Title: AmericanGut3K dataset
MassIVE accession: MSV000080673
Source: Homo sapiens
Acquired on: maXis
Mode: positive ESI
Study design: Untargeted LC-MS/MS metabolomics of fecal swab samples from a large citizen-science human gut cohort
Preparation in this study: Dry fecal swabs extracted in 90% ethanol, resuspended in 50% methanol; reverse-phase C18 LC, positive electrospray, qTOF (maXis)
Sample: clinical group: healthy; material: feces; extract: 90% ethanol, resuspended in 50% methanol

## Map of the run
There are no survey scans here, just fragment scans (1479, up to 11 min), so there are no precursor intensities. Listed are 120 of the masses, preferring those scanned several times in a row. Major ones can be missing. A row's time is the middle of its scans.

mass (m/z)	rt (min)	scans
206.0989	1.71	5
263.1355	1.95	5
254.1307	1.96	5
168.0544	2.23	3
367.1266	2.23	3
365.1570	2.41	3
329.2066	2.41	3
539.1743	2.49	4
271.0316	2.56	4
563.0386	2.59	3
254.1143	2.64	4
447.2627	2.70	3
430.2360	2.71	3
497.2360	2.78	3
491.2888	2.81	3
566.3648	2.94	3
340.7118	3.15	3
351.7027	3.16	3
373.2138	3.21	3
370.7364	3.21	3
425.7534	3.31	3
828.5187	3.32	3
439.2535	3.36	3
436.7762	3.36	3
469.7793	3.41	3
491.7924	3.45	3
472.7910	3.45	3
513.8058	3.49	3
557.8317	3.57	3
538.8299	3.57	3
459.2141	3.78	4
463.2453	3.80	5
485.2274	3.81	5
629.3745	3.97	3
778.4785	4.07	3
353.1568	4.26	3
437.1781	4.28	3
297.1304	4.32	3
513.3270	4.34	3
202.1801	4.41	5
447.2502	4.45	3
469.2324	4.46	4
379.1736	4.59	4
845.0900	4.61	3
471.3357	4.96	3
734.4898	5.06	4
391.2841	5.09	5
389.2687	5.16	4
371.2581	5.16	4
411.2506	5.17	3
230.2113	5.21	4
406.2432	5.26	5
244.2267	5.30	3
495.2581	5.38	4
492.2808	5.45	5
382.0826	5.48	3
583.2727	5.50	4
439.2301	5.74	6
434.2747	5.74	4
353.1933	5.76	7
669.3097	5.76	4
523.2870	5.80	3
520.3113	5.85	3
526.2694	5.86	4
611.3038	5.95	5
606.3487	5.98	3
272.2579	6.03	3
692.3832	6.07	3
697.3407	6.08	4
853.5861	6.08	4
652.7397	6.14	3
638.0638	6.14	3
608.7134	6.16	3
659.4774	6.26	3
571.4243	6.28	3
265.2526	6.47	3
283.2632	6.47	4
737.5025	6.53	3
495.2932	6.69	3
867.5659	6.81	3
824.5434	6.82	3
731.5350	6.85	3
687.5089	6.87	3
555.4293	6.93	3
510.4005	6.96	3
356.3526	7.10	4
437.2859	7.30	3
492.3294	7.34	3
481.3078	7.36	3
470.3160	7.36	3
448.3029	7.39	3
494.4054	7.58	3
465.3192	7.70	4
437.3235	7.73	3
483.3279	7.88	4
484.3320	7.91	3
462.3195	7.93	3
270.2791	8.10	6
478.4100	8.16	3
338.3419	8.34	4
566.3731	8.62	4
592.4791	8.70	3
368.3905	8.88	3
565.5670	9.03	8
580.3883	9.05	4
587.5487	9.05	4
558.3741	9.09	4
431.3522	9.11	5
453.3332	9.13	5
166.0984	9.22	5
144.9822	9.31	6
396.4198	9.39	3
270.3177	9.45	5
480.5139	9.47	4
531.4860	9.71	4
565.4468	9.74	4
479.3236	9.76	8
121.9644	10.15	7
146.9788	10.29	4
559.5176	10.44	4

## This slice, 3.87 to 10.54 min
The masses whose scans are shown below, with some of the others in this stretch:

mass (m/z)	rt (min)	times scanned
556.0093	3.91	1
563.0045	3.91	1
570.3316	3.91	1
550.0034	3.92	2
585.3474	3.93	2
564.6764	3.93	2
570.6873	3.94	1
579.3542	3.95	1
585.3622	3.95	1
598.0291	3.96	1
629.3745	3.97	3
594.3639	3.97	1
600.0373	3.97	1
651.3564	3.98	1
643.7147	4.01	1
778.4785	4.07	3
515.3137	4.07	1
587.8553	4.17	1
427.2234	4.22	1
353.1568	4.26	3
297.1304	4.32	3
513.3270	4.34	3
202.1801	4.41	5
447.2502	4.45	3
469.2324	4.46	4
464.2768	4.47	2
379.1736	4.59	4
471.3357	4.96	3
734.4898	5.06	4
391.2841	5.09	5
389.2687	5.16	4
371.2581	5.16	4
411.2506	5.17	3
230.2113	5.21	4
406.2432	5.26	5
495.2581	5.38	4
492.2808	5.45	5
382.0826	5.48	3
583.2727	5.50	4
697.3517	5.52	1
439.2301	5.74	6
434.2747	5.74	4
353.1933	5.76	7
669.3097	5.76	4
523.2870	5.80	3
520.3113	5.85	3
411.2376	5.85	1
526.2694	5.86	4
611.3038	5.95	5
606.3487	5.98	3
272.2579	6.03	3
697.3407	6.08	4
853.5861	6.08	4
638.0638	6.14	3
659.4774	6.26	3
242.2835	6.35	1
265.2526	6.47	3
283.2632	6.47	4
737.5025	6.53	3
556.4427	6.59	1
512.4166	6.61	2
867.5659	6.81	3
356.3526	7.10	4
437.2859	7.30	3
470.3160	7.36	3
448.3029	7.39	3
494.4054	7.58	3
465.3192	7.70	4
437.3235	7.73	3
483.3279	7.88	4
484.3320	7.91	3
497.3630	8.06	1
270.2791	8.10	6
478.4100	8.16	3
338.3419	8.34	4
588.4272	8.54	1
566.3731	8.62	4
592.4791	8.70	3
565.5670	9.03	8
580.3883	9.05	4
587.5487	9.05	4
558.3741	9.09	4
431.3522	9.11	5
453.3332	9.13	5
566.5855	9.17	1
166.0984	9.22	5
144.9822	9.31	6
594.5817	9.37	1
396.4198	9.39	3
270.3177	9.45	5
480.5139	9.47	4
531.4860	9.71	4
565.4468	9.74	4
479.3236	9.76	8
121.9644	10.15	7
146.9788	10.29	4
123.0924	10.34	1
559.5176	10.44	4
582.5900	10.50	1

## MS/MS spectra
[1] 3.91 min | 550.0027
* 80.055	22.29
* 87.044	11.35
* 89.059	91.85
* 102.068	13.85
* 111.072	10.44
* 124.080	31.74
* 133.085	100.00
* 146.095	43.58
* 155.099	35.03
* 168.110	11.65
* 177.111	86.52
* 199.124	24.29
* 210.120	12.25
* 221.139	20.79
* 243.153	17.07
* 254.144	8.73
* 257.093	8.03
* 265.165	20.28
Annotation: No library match. No confident formula. By mass alone: 89.059 C4H9O2+, 87.044 C4H7O2+.

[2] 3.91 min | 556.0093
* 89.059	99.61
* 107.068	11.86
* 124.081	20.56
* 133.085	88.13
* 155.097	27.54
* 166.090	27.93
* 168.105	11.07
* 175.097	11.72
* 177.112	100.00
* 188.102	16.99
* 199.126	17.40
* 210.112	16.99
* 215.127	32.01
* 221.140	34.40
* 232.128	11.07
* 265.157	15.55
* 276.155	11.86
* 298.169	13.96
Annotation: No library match. No confident formula. By mass alone: 89.059 C4H9O2+.

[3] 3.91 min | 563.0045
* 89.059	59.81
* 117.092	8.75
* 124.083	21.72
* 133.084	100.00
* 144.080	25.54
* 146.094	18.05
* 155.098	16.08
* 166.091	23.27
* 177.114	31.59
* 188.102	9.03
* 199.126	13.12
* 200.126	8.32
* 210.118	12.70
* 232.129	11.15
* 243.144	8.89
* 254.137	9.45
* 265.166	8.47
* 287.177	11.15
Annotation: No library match. No confident formula. By mass alone: 117.092 C6H13O2+, 89.059 C4H9O2+.

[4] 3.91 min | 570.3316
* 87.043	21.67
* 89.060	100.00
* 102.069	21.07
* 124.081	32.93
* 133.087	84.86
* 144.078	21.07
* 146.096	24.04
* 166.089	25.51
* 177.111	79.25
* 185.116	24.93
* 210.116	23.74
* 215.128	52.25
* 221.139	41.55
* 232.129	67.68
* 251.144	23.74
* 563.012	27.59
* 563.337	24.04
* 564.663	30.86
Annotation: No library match. No confident formula. By mass alone: 146.096 C10H12N+, 133.087 C6H13O3+, 89.060 C4H9O2+, 87.043 C4H7O2+.

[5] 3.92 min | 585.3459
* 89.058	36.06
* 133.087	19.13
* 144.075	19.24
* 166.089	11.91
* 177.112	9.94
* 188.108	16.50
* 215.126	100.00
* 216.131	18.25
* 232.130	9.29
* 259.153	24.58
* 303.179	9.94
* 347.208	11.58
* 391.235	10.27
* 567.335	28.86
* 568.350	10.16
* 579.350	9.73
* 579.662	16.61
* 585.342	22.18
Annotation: Likely formula C27H52O13 ([M+H]+, ion C27H53O13+). This scan alone may not settle the call.
Peak formulas, by exact mass:
585.342 = C27H53O13+ (precursor)
567.335 = C27H51O12+ (loss of H2O)
303.179 = C15H27O6+
259.153 = C13H23O5+
215.126 = C11H19O4+
89.058 = C4H9O2+
Possible structures for C27H52O13 [M+H]+ (probability):
C#CCOCCOCCOCCOCCOCCOCCOCCOCCOCCOCCOCCOCCO (0.35)
not listed (0.65)

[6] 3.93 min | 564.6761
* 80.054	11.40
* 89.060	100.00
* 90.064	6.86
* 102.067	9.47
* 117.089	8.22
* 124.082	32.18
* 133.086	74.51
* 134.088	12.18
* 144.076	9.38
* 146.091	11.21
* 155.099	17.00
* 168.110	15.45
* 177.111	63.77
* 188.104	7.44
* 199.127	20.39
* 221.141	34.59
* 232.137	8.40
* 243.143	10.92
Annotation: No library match. No confident formula. By mass alone: 133.086 C6H13O3+, 89.060 C4H9O2+.

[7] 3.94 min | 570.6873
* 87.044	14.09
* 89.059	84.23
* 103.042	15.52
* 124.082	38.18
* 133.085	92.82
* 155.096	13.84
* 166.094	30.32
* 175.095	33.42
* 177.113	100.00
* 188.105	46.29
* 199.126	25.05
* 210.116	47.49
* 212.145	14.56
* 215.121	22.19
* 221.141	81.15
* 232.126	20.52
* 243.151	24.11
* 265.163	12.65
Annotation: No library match. No confident formula. By mass alone: 89.059 C4H9O2+, 87.044 C4H7O2+.

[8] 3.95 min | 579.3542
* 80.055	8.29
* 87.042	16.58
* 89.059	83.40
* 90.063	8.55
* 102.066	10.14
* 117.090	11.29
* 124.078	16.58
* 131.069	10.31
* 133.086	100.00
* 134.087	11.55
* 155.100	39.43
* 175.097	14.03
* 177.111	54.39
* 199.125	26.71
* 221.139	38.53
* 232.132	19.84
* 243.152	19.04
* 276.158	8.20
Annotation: Ion formula probably C32H51O9+. This scan alone may not settle the call.
Peak formulas, by exact mass:
131.069 = C6H11O3+
117.090 = C6H13O2+

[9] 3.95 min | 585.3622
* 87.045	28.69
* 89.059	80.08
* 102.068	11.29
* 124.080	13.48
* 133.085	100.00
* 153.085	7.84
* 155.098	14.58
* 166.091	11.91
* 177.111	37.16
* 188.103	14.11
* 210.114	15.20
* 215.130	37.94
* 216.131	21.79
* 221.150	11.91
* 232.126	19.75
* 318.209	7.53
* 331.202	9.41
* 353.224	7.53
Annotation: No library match. No confident formula. By mass alone: 89.059 C4H9O2+, 87.045 C4H7O2+.

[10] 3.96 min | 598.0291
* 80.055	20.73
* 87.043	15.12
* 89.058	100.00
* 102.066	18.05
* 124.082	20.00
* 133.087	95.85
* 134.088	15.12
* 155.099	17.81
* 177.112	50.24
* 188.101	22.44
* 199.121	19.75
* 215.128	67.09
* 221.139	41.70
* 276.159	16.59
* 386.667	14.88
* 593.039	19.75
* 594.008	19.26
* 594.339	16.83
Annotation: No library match. No confident formula. By mass alone: 133.087 C6H13O3+, 102.066 C3H8N3O+, 87.043 C4H7O2+.

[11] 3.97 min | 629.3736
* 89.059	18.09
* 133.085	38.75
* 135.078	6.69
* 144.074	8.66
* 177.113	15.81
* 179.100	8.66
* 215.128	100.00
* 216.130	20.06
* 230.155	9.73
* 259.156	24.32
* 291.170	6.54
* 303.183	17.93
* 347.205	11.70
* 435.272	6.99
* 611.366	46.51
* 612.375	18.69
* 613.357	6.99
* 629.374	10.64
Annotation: Ion formula probably C29H57O14+. This scan alone may not settle the call.
Peak formulas, by exact mass:
629.374 = C29H57O14+ (precursor)
611.366 = C29H55O13+ (loss of H2O)
347.205 = C17H31O7+
215.128 = C11H19O4+
133.085 = C6H13O3+
89.059 = C4H9O2+
Possible structures for C29H56O14 [M+H]+ (probability):
C#CCOCCOCCOCCOCCOCCOCCOCCOCCOCCOCCOCCOCCOCCO (0.31)
not listed (0.69)

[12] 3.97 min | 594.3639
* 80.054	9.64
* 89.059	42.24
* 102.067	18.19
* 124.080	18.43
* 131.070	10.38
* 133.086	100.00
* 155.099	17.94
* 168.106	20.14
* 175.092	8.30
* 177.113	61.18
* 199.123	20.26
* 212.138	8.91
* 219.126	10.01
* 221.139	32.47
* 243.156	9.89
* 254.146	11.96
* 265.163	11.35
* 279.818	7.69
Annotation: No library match. No confident formula. By mass alone: 133.086 C6H13O3+, 89.059 C4H9O2+.

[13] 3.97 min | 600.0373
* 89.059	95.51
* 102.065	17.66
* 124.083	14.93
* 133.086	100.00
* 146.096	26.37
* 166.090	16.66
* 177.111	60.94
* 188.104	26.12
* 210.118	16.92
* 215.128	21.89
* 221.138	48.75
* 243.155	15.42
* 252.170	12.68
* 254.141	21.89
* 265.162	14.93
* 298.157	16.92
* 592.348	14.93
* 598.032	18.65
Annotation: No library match. No confident formula. By mass alone: 146.096 C10H12N+, 133.086 C6H13O3+, 102.065 C3H8N3O+, 89.059 C4H9O2+.

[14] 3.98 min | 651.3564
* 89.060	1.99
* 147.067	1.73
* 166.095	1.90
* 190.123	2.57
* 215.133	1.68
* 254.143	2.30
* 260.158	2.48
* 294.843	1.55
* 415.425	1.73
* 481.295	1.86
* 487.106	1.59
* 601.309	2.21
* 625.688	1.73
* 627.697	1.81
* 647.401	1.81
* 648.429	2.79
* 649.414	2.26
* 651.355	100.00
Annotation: Ion formula probably C29H56NaO14+. Another ion of the same compound would help confirm this.

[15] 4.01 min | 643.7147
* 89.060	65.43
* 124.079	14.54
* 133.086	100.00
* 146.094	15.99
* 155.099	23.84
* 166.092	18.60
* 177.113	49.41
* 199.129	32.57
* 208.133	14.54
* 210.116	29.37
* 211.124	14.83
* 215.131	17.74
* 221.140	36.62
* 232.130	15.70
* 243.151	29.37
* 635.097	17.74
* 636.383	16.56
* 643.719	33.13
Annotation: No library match. No confident formula. By mass alone: 133.086 C6H13O3+, 89.060 C4H9O2+.

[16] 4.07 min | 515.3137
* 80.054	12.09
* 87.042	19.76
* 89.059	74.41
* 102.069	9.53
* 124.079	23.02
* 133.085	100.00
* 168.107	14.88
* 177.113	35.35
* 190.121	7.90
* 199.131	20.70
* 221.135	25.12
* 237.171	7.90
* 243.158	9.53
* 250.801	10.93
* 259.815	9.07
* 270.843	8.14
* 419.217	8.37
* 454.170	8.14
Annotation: Ion formula probably C26H47N2O6S+. Another ion of the same compound would help confirm this.
Peak formulas, by exact mass:
243.158 = C13H23O4+
237.171 = C11H25O5+

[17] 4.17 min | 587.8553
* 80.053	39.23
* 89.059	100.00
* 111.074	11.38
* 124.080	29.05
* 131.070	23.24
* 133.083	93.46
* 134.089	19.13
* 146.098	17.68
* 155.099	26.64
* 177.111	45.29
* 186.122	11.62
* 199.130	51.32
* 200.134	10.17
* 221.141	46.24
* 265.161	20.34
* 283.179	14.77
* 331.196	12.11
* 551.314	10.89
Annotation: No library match. No confident formula. By mass alone: 131.070 C6H11O3+, 89.059 C4H9O2+.

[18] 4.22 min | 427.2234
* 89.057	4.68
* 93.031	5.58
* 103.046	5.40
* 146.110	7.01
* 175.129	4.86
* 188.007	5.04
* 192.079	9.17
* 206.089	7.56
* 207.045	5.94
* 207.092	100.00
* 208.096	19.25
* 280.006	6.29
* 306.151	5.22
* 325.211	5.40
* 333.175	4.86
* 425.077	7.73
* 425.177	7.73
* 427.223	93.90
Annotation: [M+H]+ of C25H26N6O; best candidate, uncertain: Pratosartan, CCCc1nc2c(n1Cc1ccc(-c3ccccc3-c3nn[nH]n3)cc1)C(=O)CCCC2. Likely class: Azoles.
Peak formulas, by exact mass:
427.223 = C25H27N6O+ (precursor)
207.092 = C14H11N2+
Possible structures for C25H26N6O [M+H]+ (probability):
Pratosartan, CCCc1nc2c(n1Cc1ccc(-c3ccccc3-c3nn[nH]n3)cc1)C(=O)CCCC2 (0.61)
not listed (0.39)

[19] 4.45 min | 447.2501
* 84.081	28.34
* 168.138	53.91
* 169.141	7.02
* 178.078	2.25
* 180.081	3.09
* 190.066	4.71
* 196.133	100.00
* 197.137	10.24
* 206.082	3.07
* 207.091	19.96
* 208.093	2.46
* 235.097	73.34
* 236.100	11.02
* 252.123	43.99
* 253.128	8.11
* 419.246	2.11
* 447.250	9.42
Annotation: Likely CCCCC(=O)NC1(C(=O)NCc2ccc(-c3ccccc3-c3nn[nH]n3)cc2)CCCC1 (C25H30N6O2, [M+H]+). Likely class: Benzene and substituted derivatives.
Peak formulas, by exact mass:
447.250 = C25H31N6O2+ (precursor)
252.123 = C14H14N5+
235.097 = C14H11N4+
207.091 = C14H11N2+
196.133 = C11H18NO2+
168.138 = C10H18NO+
84.081 = C5H10N+
Possible structures for C25H30N6O2 [M+H]+ (probability):
CCCCC(=O)NC1(C(=O)NCc2ccc(-c3ccccc3-c3nn[nH]n3)cc2)CCCC1 (0.74)
not listed (0.26)

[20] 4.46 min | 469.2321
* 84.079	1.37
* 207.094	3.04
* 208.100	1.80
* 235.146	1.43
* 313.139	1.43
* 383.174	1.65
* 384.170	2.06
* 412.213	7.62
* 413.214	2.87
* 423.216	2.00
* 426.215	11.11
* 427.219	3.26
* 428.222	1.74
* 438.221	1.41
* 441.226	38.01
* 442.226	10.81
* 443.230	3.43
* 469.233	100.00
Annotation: Comes out with scan 19, and together they fit one molecule, C25H30N6O2, as [M+H]+ there and [M+Na]+ here. The ion is then C25H30N6NaO2+.

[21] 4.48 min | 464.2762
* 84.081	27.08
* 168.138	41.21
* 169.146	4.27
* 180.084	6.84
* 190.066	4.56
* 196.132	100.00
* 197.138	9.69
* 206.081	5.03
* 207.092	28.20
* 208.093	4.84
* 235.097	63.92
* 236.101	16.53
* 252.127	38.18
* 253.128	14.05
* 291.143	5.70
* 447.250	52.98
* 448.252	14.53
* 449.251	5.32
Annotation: Elutes with scan 19, and together they fit one molecule, C25H30N6O2, as [M+H]+ there and [M+NH4]+ here. Likely CCCCC(=O)NC1(C(=O)NCc2ccc(-c3ccccc3-c3nn[nH]n3)cc2)CCCC1 (C25H30N6O2, [M+NH4]+).
Peak formulas, by exact mass:
447.250 = C25H31N6O2+ (loss of NH3)
252.127 = C16H16N2O+•
235.097 = C14H11N4+
207.092 = C14H11N2+
196.132 = C11H18NO2+
190.066 = C14H8N+
168.138 = C10H18NO+
84.081 = C5H10N+
Possible structures for C25H30N6O2 [M+NH4]+ (probability):
CCCCC(=O)NC1(C(=O)NCc2ccc(-c3ccccc3-c3nn[nH]n3)cc2)CCCC1 (0.72)
not listed (0.28)

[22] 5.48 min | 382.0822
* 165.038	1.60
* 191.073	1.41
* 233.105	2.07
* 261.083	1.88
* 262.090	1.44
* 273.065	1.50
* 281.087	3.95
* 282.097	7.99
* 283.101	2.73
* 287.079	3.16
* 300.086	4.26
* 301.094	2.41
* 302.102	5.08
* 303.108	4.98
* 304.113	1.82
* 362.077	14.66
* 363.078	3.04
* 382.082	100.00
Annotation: Formula C17H14F3N3O2S, ion [M+H]+. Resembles celecoxib (Cc1ccc(-c2cc(C(F)(F)F)nn2-c2ccc(S(N)(=O)=O)cc2)cc1) but not peak for peak; possibly an isomer. Compound class: Azoles.
Peak formulas, by exact mass:
382.082 = C17H15F3N3O2S+ (precursor)
362.077 = C17H14F2N3O2S+ (loss of HF)
303.108 = C17H14F3N2+ (loss of HNO2S)
302.102 = C17H13F3N2+•
301.094 = C17H12F3N2+ (loss of H3NO2S)
287.079 = C16H10F3N2+ (loss of CH5NO2S)
281.087 = C17H11F2N2+

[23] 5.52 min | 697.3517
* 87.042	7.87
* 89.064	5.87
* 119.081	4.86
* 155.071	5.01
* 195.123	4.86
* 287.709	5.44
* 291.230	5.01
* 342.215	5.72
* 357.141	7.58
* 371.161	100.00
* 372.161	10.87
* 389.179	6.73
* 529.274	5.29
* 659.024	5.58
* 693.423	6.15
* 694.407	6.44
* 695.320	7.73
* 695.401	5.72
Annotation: Formula C37H42F2N10O2 ([M+H]+), rings plus double bonds: 21. No structure assigned.
Peak formulas, by exact mass:
357.141 = C20H19F2N2O2+
195.123 = C9H15N4O+
119.081 = C4H11N2O2+

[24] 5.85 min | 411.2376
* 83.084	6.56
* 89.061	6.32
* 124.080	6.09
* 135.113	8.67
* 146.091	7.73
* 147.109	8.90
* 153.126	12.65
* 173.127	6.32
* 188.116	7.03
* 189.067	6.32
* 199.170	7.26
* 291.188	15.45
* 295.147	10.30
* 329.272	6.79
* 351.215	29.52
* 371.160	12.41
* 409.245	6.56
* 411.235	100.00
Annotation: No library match. No confident formula. Mass differences fit C2H4O2 to 351.215. By mass alone: 146.091 C5H12N3O2+, 83.084 C6H11+.

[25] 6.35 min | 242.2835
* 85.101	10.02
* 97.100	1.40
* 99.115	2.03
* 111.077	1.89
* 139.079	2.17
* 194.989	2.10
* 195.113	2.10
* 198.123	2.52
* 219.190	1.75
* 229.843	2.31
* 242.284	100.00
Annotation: Ion formula C16H36N+; adduct and structure open.

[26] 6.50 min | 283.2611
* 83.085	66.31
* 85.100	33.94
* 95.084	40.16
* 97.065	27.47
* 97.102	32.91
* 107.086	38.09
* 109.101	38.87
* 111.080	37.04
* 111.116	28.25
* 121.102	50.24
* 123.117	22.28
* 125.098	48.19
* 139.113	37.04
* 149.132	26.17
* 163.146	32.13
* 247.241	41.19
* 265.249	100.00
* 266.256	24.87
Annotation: Ion formula C18H35O2+; adduct and structure open.
Peak formulas, by exact mass:
247.241 = C18H31+ (loss of 2 H2O)
149.132 = C11H17+
123.117 = C9H15+
121.102 = C9H13+
111.116 = C8H15+
111.080 = C7H11O+
109.101 = C8H13+
107.086 = C8H11+
97.102 = C7H13+
97.065 = C6H9O+
95.084 = C7H11+
83.085 = C6H11+

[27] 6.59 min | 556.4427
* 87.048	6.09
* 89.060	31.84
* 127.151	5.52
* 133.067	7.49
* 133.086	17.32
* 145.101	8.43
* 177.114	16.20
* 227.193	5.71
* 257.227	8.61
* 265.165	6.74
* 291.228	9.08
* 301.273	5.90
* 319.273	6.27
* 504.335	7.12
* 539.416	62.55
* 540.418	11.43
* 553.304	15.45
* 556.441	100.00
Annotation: Ion formula C28H62NO9+; adduct and structure open.
Peak formulas, by exact mass:
556.441 = C28H62NO9+ (precursor)
539.416 = C28H59O9+ (loss of NH3)
301.273 = C18H37O3+
265.165 = C12H25O6+
257.227 = C19H29+
145.101 = C11H13+
133.086 = C6H13O3+
89.060 = C4H9O2+

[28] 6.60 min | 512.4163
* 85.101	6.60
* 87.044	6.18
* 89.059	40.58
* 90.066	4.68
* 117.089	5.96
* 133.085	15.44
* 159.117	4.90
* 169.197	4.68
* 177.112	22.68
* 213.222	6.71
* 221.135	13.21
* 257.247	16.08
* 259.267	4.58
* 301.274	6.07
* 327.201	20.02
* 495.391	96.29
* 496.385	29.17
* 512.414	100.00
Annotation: Ion formula C26H58NO8+; adduct and structure open. Likely class: Organooxygen compounds.
Peak formulas, by exact mass:
512.414 = C26H58NO8+ (precursor)
496.385 = C25H54NO8+ (loss of CH4)
495.391 = C26H55O8+ (loss of NH3)
327.201 = C14H31O8+
257.247 = C16H33O2+
159.117 = C12H15+
133.085 = C6H13O3+
89.059 = C4H9O2+
87.044 = C4H7O2+
85.101 = C6H13+

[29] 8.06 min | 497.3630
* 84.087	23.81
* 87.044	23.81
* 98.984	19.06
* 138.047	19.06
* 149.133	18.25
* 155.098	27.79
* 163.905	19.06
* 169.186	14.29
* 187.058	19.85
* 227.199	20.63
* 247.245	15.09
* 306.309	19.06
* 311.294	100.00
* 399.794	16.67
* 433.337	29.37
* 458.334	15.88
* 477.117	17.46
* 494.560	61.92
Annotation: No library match. No confident formula. By mass alone: 149.133 C11H17+, 87.044 C4H7O2+.

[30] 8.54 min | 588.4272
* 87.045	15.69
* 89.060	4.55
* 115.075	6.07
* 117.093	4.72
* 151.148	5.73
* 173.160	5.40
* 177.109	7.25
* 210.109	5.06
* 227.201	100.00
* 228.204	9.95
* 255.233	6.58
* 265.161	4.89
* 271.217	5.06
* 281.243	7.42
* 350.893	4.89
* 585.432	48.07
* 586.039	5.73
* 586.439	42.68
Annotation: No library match. No confident formula. By mass alone: 151.148 C11H19+, 87.045 C4H7O2+.

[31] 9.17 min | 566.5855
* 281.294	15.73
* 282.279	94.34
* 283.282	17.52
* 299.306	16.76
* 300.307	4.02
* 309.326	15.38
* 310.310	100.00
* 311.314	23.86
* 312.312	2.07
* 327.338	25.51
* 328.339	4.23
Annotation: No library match. Tentative formulas, best first: C37H76NO2+, score 0.36.

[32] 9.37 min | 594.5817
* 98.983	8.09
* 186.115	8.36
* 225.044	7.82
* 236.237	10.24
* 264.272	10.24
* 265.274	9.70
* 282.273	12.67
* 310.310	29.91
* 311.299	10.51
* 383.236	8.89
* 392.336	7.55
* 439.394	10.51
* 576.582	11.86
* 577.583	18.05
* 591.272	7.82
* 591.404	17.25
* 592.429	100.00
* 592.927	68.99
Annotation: Ion formula probably C38H76NO3+. Some main peaks are unassigned, so the spectrum may be mixed.

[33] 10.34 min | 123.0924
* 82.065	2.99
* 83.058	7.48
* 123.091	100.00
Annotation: Ion formula probably C7H11N2+. This scan alone may not settle the call.

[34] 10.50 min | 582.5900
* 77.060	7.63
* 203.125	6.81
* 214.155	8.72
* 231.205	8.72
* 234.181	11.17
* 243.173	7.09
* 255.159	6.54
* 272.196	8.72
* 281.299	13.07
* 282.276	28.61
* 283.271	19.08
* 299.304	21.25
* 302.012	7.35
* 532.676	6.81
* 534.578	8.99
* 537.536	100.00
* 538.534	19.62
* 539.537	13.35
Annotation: Ion formula probably C36H76N3O2+. This scan alone may not settle the call.
Peak formulas, by exact mass:
537.536 = C34H69N2O2+ (loss of C2H7N)
299.304 = C18H39N2O+
231.205 = C12H27N2O2+
77.060 = C3H9O2+
Possible structures for C36H72N2O2 [M+NH4]+ (probability):
N-[2-(hexadecanoylamino)ethyl]octadecanamide, CCCCCCCCCCCCCCCCCC(=O)NCCNC(=O)CCCCCCCCCCCCCCC (0.30)
not listed (0.70)

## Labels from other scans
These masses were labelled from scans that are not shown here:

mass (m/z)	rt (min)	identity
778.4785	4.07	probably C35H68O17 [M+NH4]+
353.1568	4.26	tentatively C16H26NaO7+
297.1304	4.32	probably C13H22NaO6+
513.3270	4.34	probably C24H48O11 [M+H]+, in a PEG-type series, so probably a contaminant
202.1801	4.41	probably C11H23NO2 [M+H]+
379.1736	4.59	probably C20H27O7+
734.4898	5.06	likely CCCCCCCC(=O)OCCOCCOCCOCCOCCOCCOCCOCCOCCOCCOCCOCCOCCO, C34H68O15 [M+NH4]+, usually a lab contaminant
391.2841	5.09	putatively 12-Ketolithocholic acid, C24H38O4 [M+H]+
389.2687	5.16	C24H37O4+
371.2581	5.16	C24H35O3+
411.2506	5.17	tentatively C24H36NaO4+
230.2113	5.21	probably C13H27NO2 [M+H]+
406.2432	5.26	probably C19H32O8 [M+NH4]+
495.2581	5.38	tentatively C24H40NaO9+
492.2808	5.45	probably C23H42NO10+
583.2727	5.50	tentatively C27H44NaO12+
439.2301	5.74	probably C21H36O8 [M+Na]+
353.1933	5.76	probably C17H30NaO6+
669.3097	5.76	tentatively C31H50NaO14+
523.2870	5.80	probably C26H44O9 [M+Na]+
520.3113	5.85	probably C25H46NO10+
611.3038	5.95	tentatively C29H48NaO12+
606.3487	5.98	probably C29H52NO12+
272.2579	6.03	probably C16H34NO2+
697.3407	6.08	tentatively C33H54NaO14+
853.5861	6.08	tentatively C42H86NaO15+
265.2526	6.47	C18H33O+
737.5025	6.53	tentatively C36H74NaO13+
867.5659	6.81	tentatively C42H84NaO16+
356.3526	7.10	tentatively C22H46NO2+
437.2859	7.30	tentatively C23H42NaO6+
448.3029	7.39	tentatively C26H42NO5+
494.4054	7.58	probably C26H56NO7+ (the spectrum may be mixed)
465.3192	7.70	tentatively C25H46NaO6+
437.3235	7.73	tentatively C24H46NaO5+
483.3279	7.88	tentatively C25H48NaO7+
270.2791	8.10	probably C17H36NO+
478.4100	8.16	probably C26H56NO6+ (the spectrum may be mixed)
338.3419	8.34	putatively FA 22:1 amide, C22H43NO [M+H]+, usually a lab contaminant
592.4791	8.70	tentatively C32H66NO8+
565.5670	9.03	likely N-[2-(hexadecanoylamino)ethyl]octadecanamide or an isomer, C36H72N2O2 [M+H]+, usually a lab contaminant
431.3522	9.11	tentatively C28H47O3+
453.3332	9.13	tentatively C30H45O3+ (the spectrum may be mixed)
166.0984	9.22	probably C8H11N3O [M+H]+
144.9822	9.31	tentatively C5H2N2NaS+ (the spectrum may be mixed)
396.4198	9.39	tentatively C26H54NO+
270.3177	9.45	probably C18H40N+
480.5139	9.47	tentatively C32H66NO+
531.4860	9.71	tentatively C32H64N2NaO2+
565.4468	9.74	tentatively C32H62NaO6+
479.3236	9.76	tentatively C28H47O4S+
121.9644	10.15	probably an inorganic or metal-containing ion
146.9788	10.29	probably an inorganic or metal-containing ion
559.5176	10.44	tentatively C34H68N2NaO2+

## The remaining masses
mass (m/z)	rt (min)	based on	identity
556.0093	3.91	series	likely a PEG-type polymer or detergent, one of a series 44.026 Da apart in neutral mass
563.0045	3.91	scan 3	unknown
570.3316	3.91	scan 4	unknown
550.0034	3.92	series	likely a PEG-type polymer or detergent, one of a series 44.026 Da apart in neutral mass
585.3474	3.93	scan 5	probably C27H52O13 [M+H]+, in a PEG-type series, so probably a contaminant
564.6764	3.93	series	likely a PEG-type polymer or detergent, one of a series 44.026 Da apart in neutral mass
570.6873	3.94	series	likely a PEG-type polymer or detergent, one of a series 44.026 Da apart in neutral mass
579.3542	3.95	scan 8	tentatively C32H51O9+, in a PEG-type series, so probably a contaminant
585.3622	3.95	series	likely a PEG-type polymer or detergent, one of a series 44.026 Da apart in neutral mass
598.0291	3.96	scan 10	unknown
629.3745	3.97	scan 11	tentatively C29H57O14+, in a PEG-type series, so probably a contaminant
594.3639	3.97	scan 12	unknown
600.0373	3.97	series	likely a PEG-type polymer or detergent, one of a series 44.026 Da apart in neutral mass
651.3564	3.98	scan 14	tentatively C29H56NaO14+
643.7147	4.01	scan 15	unknown
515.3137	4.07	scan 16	tentatively C26H47N2O6S+
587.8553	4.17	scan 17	unknown
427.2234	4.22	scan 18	tentatively Pratosartan, C25H26N6O [M+H]+
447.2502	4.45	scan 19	likely CCCCC(=O)NC1(C(=O)NCc2ccc(-c3ccccc3-c3nn[nH]n3)cc2)CCCC1, C25H30N6O2 [M+H]+
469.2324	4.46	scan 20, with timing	probably [M+Na]+ of the molecule that gives 447.2502 (C25H30N6O2)
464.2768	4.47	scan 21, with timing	probably [M+NH4]+ of the molecule that gives 447.2502 (C25H30N6O2)
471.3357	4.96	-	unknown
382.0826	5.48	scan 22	tentatively celecoxib or an isomer, C17H14F3N3O2S [M+H]+
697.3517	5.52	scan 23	probably C37H42F2N10O2 [M+H]+
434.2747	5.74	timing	probably [M+NH4]+ of the molecule that gives 439.2301 (C21H36O8)
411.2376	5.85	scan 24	unknown
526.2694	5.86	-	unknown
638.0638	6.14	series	likely a PEG-type polymer or detergent, one of a series 44.026 Da apart in neutral mass
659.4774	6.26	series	likely a PEG-type polymer or detergent, one of a series 44.026 Da apart in neutral mass
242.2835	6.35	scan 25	probably C16H36N+
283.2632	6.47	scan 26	C18H35O2+
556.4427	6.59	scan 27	C28H62NO9+, in a PEG-type series, so probably a contaminant
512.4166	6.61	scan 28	C26H58NO8+, in a PEG-type series, so probably a contaminant
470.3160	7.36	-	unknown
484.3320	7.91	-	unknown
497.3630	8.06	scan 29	unknown
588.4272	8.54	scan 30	unknown
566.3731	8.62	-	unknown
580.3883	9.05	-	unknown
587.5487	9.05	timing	probably [M+Na]+ of the molecule that gives 565.5670 (likely N-[2-(hexadecanoylamino)ethyl]octadecanamide or an isomer), usually a lab contaminant
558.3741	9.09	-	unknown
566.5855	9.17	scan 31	unknown
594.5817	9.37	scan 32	tentatively C38H76NO3+ (the spectrum may be mixed)
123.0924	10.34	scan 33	tentatively C7H11N2+
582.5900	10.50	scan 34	tentatively C36H76N3O2+

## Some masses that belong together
- At 4.45 min, 3 masses probably come from one molecule, likely CCCCC(=O)NC1(C(=O)NCc2ccc(-c3ccccc3-c3nn[nH]n3)cc2)CCCC1 (C25H30N6O2): 447.2502 [M+H]+, 469.2324 [M+Na]+ and 464.2768 [M+NH4]+.
- At 5.74 min, 2 masses probably come from one molecule, C21H36O8: 439.2301 [M+Na]+ and 434.2747 [M+NH4]+.
- At 9.03 min, 2 masses probably come from one molecule, likely N-[2-(hexadecanoylamino)ethyl]octadecanamide or an isomer (C36H72N2O2), usually a lab contaminant: 565.5670 [M+H]+ and 587.5487 [M+Na]+.